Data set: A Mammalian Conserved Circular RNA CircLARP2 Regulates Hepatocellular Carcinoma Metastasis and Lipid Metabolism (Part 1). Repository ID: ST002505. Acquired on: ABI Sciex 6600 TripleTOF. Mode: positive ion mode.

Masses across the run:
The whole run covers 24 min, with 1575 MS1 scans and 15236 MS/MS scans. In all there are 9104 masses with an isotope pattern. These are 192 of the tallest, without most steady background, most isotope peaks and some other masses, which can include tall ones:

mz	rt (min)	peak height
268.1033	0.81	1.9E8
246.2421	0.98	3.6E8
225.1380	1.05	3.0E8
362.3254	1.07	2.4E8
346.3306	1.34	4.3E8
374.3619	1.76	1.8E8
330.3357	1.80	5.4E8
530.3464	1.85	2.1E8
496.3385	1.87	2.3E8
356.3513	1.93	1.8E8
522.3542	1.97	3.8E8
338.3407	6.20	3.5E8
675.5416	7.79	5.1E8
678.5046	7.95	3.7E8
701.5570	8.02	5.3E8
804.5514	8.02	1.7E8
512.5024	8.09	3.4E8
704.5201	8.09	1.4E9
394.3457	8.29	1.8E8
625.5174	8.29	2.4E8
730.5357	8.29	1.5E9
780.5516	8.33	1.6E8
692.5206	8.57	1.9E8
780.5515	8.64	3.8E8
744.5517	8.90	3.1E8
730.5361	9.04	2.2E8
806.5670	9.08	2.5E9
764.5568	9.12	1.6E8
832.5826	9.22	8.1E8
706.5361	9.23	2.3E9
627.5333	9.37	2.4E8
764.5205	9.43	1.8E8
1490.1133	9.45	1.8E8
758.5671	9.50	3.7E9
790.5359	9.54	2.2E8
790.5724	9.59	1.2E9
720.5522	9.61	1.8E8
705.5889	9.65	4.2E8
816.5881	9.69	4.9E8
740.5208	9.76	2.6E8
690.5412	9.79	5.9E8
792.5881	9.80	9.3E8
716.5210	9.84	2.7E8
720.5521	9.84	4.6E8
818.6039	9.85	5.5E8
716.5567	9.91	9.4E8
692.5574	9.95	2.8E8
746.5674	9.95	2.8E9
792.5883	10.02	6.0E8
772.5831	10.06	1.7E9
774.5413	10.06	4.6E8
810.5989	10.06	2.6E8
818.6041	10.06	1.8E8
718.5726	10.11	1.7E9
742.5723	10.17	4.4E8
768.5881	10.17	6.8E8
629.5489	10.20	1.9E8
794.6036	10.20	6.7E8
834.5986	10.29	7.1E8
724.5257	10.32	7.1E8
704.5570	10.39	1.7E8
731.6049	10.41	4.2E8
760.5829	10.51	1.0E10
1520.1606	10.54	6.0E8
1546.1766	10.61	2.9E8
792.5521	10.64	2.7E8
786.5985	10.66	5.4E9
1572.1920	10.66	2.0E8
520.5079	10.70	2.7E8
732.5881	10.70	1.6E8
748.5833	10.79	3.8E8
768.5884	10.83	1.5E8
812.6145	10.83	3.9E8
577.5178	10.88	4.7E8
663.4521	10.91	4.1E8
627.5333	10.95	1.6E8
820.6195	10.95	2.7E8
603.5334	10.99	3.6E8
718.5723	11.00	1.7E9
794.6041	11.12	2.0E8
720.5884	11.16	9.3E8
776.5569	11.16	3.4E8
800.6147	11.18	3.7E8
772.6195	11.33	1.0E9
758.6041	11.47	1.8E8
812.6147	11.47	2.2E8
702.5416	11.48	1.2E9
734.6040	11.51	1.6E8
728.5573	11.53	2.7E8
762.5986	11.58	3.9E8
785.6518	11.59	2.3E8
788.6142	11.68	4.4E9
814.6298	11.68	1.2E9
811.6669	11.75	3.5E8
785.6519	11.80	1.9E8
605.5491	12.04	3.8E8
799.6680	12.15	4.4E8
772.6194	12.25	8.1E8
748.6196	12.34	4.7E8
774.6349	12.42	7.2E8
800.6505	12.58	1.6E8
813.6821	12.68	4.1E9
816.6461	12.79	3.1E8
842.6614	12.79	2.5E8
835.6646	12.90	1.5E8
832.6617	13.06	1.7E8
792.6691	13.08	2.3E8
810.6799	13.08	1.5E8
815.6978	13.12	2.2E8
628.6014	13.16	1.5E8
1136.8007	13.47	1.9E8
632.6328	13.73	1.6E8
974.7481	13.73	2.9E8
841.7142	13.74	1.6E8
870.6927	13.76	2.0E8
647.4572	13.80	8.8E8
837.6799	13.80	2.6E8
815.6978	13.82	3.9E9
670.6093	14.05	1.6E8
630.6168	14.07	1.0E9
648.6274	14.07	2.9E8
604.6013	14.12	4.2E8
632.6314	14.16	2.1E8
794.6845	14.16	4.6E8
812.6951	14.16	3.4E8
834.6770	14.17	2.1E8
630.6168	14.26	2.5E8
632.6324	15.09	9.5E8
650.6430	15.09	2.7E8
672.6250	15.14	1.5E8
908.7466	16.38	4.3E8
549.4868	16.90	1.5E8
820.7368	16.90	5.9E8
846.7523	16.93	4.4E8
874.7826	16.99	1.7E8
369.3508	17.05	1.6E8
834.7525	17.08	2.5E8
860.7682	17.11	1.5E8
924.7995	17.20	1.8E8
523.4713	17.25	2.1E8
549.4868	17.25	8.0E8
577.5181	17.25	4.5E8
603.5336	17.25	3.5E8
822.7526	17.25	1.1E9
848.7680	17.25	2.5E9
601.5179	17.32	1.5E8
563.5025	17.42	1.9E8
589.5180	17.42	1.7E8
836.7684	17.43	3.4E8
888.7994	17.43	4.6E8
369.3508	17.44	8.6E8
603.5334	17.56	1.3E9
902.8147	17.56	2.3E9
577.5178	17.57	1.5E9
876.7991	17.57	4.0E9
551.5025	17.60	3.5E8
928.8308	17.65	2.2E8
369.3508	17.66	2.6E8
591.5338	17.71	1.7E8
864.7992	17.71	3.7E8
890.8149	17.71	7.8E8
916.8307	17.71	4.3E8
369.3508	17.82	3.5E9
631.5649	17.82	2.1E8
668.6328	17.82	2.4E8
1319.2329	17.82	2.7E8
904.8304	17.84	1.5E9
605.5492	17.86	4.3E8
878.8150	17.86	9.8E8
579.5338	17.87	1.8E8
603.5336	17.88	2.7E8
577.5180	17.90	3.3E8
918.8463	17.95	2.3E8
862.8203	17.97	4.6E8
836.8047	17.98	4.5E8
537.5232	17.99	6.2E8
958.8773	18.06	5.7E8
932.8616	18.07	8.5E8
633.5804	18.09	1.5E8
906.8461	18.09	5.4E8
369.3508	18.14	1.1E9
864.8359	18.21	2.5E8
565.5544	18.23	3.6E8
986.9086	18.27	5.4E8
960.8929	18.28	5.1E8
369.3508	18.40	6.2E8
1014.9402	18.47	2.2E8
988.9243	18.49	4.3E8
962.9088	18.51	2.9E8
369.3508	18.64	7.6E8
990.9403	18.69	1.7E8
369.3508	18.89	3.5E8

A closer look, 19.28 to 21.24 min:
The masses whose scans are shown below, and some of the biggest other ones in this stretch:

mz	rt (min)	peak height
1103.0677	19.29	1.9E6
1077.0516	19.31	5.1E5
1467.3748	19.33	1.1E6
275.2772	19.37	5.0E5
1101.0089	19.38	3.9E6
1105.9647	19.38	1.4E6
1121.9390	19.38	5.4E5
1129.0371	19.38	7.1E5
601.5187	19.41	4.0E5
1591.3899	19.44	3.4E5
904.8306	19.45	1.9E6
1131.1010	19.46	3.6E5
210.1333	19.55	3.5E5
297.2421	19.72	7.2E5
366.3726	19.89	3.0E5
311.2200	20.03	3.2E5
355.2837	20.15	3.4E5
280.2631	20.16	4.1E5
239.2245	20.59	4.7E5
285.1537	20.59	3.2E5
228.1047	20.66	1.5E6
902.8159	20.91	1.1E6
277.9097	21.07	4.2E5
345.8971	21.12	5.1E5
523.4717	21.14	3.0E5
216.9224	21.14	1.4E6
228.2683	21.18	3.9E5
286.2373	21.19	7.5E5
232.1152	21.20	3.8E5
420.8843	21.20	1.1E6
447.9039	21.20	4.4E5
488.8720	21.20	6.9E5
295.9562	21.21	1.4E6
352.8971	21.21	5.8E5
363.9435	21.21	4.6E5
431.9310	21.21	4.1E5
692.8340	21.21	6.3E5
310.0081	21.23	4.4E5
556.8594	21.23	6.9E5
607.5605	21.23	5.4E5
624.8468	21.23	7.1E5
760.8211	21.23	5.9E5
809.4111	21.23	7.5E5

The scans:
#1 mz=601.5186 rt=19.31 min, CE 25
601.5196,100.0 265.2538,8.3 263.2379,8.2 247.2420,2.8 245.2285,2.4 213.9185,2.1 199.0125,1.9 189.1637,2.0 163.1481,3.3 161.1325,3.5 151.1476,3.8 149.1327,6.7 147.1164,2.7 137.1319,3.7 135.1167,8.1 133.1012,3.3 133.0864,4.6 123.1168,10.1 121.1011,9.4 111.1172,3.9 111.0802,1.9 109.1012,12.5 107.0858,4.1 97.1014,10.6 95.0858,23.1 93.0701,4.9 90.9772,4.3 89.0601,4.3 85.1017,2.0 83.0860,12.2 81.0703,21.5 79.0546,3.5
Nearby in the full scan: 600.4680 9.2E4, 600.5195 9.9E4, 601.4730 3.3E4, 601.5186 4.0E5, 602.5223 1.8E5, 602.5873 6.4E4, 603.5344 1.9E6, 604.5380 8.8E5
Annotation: Likely formula C39H70O5 ([M+H-H2O]+, ion C39H69O4+). Class: Glycerolipids.
Assigned peaks: 79.0546 = C6H7+ | 81.0703 = C6H9+ | 83.0860 = C6H11+ | 85.1017 = C6H13+ | 93.0701 = C7H9+ | 95.0858 = C7H11+ | 97.1014 = C7H13+ | 107.0858 = C8H11+ | 109.1012 = C8H13+ | 111.0802 = C7H11O+ | 111.1172 = C8H15+ | 121.1011 = C9H13+ | 123.1168 = C9H15+ | 133.1012 = C10H13+ | 135.1167 = C10H15+ | 137.1319 = C10H17+ | 147.1164 = C11H15+ | 149.1327 = C11H17+ | 151.1476 = C11H19+ | 161.1325 = C12H17+ | 163.1481 = C12H19+ | 189.1637 = C14H21+ | 247.2420 = C18H31+ | 263.2379 = C18H31O+ | 265.2538 = C18H33O+ | 601.5196 = precursor

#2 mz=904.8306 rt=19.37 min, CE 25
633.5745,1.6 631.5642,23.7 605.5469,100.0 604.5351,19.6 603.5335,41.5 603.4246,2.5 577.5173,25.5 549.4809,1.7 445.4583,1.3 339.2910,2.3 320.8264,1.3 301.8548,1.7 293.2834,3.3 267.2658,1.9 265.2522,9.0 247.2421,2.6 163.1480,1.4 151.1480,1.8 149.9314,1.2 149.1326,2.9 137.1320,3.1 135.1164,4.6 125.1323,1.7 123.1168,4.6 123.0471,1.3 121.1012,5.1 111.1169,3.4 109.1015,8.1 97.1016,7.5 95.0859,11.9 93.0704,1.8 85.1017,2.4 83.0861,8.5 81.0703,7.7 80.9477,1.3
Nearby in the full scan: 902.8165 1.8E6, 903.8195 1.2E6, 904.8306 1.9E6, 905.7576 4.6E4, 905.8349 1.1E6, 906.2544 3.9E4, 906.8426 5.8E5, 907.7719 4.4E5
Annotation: Ion formula C57H110NO6+; adduct and structure open.

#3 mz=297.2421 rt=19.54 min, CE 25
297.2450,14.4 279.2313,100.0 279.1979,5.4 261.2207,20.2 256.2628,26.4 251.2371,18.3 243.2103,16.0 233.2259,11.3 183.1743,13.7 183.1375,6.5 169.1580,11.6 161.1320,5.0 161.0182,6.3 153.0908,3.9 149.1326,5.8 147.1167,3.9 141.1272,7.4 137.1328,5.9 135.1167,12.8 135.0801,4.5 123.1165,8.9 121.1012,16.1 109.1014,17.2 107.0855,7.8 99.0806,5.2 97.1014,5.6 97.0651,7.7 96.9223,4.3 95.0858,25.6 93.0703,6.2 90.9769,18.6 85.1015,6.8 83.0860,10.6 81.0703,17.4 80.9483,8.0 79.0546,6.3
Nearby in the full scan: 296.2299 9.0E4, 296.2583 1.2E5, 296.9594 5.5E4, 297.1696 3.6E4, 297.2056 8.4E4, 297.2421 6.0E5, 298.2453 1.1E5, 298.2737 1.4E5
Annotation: Ion formula C18H33O3+; adduct and structure open.
Assigned peaks: 79.0546 = C6H7+ | 81.0703 = C6H9+ | 83.0860 = C6H11+ | 85.1015 = C6H13+ | 93.0703 = C7H9+ | 95.0858 = C7H11+ | 97.0651 = C6H9O+ | 97.1014 = C7H13+ | 99.0806 = C6H11O+ | 107.0855 = C8H11+ | 109.1014 = C8H13+ | 121.1012 = C9H13+ | 123.1165 = C9H15+ | 135.0801 = C9H11O+ | 135.1167 = C10H15+ | 137.1328 = C10H17+ | 141.1272 = C9H17O+ | 149.1326 = C11H17+ | 161.1320 = C12H17+ | 169.1580 = C11H21O+ | 183.1375 = C11H19O2+ | 183.1743 = C12H23O+ | 233.2259 = C17H29+ (CH2O2 + H2O lost) | 243.2103 = C18H27+ (3 H2O lost) | 251.2371 = C17H31O+ (CH2O2 lost) | 261.2207 = C18H29O+ (2 H2O lost) | 279.2313 = C18H31O2+ (H2O lost) | 297.2450 = precursor

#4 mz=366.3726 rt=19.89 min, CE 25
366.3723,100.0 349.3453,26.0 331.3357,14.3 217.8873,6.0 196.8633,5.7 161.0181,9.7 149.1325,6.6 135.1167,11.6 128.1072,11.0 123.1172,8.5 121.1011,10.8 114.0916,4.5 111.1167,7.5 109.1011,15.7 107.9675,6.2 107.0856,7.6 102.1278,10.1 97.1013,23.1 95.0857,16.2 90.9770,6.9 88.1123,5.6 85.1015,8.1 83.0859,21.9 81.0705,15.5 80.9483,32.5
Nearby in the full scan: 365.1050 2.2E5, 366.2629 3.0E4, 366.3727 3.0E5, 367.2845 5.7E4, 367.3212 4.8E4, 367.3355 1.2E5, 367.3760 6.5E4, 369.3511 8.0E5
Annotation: Best ion formula, uncertain: C24H48NO+.
Assigned peaks: 81.0705 = C6H9+ | 83.0859 = C6H11+ | 85.1015 = C6H13+ | 88.1123 = C5H14N+ | 95.0857 = C7H11+ | 97.1013 = C7H13+ | 102.1278 = C6H16N+ | 107.0856 = C8H11+ | 109.1011 = C8H13+ | 111.1167 = C8H15+ | 114.0916 = C6H12NO+ | 121.1011 = C9H13+ | 123.1172 = C9H15+ | 128.1072 = C7H14NO+ | 135.1167 = C10H15+ | 149.1325 = C11H17+ | 331.3357 = C24H43+ (H2O + NH3 lost) | 366.3723 = precursor

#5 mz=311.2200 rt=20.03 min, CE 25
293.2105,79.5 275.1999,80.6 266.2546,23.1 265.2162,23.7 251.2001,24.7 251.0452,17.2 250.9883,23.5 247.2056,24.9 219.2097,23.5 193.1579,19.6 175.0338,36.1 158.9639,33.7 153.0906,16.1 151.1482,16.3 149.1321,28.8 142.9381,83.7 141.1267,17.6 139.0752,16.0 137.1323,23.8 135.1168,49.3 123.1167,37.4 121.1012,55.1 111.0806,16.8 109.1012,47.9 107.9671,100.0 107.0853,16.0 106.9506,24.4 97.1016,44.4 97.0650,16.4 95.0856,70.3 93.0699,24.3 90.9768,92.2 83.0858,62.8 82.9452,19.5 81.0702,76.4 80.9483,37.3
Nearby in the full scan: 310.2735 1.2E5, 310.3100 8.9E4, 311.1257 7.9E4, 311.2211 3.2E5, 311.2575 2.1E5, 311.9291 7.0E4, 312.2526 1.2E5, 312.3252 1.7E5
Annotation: Best ion formula, uncertain: C18H31O4+. This ion alone may not settle the call. The spectrum may be mixed.
Assigned peaks: 81.0702 = C6H9+ | 83.0858 = C6H11+ | 93.0699 = C7H9+ | 95.0856 = C7H11+ | 97.0650 = C6H9O+ | 97.1016 = C7H13+ | 107.0853 = C8H11+ | 109.1012 = C8H13+ | 111.0806 = C7H11O+ | 121.1012 = C9H13+ | 123.1167 = C9H15+ | 135.1168 = C10H15+ | 137.1323 = C10H17+ | 139.0752 = C8H11O2+ | 141.1267 = C9H17O+ | 149.1321 = C11H17+ | 151.1482 = C11H19+ | 153.0906 = C9H13O2+ | 247.2056 = C17H27O+ (CH2O2 + H2O lost) | 251.2001 = C16H27O2+ (C2H4O2 lost) | 265.2162 = C17H29O2+ (CH2O2 lost) | 275.1999 = C18H27O2+ (2 H2O lost) | 293.2105 = C18H29O3+ (H2O lost)

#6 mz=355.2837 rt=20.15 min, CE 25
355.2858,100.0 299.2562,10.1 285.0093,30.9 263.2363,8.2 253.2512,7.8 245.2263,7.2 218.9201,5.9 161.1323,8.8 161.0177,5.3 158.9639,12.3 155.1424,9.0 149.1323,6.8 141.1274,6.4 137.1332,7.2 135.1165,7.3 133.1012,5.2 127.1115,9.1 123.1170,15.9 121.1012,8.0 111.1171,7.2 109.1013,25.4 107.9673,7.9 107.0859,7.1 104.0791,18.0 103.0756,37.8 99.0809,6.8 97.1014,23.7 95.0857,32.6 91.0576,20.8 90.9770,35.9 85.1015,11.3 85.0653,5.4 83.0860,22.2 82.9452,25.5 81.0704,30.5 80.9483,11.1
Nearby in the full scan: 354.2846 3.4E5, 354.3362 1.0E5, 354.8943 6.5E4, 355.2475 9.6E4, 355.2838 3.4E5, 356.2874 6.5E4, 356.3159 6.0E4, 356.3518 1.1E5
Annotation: Ion formula C21H39O4+; adduct and structure open. This ion alone may not settle the call.
Assigned peaks: 81.0704 = C6H9+ | 83.0860 = C6H11+ | 85.0653 = C5H9O+ | 85.1015 = C6H13+ | 95.0857 = C7H11+ | 97.1014 = C7H13+ | 99.0809 = C6H11O+ | 103.0756 = C5H11O2+ | 107.0859 = C8H11+ | 109.1013 = C8H13+ | 111.1171 = C8H15+ | 121.1012 = C9H13+ | 123.1170 = C9H15+ | 127.1115 = C8H15O+ | 133.1012 = C10H13+ | 135.1165 = C10H15+ | 137.1332 = C10H17+ | 141.1274 = C9H17O+ | 149.1323 = C11H17+ | 155.1424 = C10H19O+ | 161.1323 = C12H17+ | 245.2263 = C18H29+ | 263.2363 = C18H31O+ (C3H8O3 lost) | 355.2858 = precursor

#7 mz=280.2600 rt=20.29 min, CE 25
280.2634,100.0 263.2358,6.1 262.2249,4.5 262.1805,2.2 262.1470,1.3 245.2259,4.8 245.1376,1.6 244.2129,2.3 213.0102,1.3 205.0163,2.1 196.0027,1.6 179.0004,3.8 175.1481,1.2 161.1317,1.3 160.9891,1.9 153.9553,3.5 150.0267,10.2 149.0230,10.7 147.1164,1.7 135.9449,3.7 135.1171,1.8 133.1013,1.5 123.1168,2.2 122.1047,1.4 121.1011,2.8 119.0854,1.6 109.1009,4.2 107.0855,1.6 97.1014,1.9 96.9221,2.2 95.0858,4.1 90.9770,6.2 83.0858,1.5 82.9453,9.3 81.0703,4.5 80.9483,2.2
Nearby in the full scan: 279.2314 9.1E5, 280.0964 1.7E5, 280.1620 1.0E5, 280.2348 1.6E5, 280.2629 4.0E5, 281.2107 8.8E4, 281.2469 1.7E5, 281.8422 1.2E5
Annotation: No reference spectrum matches. No formula scored well. The spectrum may be mixed.

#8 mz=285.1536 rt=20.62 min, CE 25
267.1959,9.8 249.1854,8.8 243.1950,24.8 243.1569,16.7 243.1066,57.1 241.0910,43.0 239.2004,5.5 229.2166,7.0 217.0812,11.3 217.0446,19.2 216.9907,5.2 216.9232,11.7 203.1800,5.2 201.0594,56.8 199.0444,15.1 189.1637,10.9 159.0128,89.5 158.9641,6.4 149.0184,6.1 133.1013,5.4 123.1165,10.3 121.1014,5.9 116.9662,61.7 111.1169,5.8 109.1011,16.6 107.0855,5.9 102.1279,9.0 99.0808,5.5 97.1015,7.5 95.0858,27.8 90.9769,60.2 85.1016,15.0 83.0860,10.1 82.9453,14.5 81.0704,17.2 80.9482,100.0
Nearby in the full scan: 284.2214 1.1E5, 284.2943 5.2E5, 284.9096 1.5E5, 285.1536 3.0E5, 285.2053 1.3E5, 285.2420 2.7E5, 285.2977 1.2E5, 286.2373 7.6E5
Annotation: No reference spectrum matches. No formula scored well. Precursor loses C3H6 to 243.1066. Small ions: 133.1013 C10H13+, 123.1165 C9H15+, 121.1014 C9H13+, 111.1169 C8H15+, 109.1011 C8H13+, 107.0855 C8H11+, 102.1279 C6H16N+, 99.0808 C6H11O+, 97.1015 C7H13+, 95.0858 C7H11+, 85.1016 C6H13+, 83.0860 C6H11+, 81.0704 C6H9+. The spectrum may be mixed.

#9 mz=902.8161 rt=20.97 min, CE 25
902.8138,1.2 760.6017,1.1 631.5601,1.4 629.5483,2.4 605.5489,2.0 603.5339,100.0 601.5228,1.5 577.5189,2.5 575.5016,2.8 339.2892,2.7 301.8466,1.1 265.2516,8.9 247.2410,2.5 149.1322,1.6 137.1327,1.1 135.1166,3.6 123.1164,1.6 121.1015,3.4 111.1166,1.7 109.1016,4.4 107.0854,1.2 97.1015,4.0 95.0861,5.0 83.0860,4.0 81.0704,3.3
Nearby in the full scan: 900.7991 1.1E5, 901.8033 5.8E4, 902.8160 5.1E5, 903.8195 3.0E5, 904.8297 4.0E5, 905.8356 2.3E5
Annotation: triacylglycerol; TG 54:3; C57H104O6; [M+NH4]+.
Assigned peaks: 95.0861 = C7H11+ | 109.1016 = C8H13+ | 603.5339 = C39H71O4+ | 902.8138 = precursor

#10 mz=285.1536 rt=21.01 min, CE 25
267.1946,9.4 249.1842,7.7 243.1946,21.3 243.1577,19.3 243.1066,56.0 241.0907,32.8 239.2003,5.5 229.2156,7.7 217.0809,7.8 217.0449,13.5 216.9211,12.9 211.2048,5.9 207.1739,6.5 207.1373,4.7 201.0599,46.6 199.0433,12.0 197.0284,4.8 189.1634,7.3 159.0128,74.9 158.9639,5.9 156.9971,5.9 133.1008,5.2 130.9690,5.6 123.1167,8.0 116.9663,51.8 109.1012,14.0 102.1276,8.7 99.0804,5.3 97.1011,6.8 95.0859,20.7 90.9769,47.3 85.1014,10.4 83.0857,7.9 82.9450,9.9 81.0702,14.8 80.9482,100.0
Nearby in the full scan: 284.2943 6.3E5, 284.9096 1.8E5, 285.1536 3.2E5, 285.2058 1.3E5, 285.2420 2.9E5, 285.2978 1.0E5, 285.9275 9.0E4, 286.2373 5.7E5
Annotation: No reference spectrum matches. No formula scored well. Precursor loses C3H6 to 243.1066. Small ions: 123.1167 C9H15+, 109.1012 C8H13+, 102.1276 C6H16N+, 99.0804 C6H11O+, 97.1011 C7H13+, 95.0859 C7H11+, 85.1014 C6H13+, 83.0857 C6H11+, 81.0702 C6H9+. The spectrum may be mixed.

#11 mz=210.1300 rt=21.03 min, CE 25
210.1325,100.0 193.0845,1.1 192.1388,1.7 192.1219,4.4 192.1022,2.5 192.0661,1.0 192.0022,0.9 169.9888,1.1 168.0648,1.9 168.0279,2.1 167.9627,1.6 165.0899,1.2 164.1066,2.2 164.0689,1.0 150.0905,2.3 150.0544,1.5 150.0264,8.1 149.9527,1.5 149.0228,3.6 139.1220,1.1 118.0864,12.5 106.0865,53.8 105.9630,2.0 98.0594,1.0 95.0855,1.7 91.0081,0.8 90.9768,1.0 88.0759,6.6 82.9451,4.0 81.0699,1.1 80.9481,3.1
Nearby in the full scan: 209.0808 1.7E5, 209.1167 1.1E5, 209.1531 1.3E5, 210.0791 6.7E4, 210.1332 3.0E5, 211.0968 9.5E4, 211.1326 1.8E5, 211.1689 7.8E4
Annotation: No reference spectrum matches. No formula scored well.

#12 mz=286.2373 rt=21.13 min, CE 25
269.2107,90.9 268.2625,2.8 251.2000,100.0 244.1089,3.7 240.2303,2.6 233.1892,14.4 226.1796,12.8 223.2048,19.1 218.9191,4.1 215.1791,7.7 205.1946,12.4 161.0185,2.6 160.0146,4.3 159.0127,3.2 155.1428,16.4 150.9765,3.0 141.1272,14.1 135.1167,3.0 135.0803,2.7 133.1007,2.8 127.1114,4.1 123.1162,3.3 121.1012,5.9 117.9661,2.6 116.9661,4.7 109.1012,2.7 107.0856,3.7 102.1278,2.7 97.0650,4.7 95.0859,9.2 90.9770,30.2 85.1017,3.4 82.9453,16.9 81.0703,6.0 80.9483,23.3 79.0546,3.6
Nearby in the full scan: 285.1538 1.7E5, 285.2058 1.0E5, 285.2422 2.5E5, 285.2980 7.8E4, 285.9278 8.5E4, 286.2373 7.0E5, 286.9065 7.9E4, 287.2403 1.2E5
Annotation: Likely formula C16H28O3 ([M+NH4]+, ion C16H32NO3+).
Assigned peaks: 81.0703 = C6H9+ | 95.0859 = C7H11+ | 97.0650 = C6H9O+ | 121.1012 = C9H13+ | 127.1114 = C8H15O+ | 141.1272 = C9H17O+ | 155.1428 = C10H19O+ | 205.1946 = C15H25+ | 215.1791 = C16H23+ | 226.1796 = C13H24NO2+ (C3H8O lost) | 233.1892 = C16H25O+ (2 H2O + NH3 lost) | 251.2000 = C16H27O2+ (H2O + NH3 lost) | 269.2107 = C16H29O3+ (NH3 lost)

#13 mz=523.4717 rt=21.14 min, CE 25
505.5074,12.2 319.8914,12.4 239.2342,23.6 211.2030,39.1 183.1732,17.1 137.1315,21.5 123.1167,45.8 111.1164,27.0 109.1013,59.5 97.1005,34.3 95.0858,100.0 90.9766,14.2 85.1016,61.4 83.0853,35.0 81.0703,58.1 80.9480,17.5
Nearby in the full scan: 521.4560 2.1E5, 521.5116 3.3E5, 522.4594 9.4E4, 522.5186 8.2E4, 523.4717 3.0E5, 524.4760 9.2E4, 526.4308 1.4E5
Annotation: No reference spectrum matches. Candidate ion formulas, none certain: C33H63O4+, score 0.88. Top candidate: [M+H]+ of C33H62O4. If C33H63O4+: assigned product ions: 123.1167 C9H15+, 111.1164 C8H15+, 109.1013 C8H13+, 97.1005 C7H13+, 95.0858 C7H11+, 85.1016 C6H13+, 83.0853 C6H11+, 81.0703 C6H9+.

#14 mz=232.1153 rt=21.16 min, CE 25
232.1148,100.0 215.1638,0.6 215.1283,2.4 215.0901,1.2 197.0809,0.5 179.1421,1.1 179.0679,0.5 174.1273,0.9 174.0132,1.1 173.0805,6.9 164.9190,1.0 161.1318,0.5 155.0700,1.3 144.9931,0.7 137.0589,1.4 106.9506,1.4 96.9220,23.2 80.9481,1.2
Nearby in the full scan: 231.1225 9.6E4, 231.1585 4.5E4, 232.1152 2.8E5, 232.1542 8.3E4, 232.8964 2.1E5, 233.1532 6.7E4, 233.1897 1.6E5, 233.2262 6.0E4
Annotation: Ion formula C8H19NNaO5+; adduct and structure open. This ion alone may not settle the call.

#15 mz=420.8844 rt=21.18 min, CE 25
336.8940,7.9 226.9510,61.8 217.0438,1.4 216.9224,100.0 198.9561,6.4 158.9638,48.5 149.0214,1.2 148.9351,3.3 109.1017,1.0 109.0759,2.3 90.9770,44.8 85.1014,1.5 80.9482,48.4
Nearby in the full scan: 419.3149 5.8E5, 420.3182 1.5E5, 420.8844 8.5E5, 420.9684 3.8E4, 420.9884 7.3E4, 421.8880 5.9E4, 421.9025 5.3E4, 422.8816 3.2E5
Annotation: Reads as inorganic or metal-containing ion.

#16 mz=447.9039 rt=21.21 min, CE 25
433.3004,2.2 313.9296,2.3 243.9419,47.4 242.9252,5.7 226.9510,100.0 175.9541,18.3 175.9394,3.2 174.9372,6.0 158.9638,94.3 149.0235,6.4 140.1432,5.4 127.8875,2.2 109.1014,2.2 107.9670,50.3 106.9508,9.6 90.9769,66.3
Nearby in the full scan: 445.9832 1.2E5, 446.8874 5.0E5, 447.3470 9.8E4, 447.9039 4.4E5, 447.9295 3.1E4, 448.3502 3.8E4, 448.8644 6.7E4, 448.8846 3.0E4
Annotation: Reads as inorganic or metal-containing ion.

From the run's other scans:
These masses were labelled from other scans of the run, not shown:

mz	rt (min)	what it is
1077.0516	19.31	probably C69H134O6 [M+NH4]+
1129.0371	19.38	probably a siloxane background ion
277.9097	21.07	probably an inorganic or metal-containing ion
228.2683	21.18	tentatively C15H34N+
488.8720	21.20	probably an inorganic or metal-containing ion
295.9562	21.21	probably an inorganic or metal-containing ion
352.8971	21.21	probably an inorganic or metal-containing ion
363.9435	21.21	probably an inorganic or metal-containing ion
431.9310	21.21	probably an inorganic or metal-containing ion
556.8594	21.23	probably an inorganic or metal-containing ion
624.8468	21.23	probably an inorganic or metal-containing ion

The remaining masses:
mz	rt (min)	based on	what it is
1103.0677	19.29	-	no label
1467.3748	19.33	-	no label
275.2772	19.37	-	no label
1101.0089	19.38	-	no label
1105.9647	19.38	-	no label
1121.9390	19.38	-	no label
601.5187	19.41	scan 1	probably C39H70O5 [M+H-H2O]+
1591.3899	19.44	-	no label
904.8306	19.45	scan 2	probably C57H110NO6+
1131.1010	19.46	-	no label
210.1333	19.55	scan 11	no label
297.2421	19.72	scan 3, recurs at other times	C18H33O3+ (perhaps background, or a peak's tail)
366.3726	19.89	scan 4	tentatively C24H48NO+
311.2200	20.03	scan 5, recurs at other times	tentatively C18H31O4+ (the spectrum may be mixed) (perhaps background, or a peak's tail)
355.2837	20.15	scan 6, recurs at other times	probably C21H39O4+ (perhaps background, or a peak's tail)
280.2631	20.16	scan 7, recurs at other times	no label (perhaps background, or a peak's tail)
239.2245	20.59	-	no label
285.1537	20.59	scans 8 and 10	no label
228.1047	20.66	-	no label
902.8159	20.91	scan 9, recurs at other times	TG 54:3, C57H104O6 [M+NH4]+ (perhaps background, or a peak's tail)
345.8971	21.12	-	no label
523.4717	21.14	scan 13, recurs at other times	no label (perhaps background, or a peak's tail)
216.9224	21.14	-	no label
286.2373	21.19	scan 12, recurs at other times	probably C16H28O3 [M+NH4]+ (perhaps background, or a peak's tail)
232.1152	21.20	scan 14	probably C8H19NNaO5+
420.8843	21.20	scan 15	probably an inorganic or metal-containing ion
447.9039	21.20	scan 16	probably an inorganic or metal-containing ion
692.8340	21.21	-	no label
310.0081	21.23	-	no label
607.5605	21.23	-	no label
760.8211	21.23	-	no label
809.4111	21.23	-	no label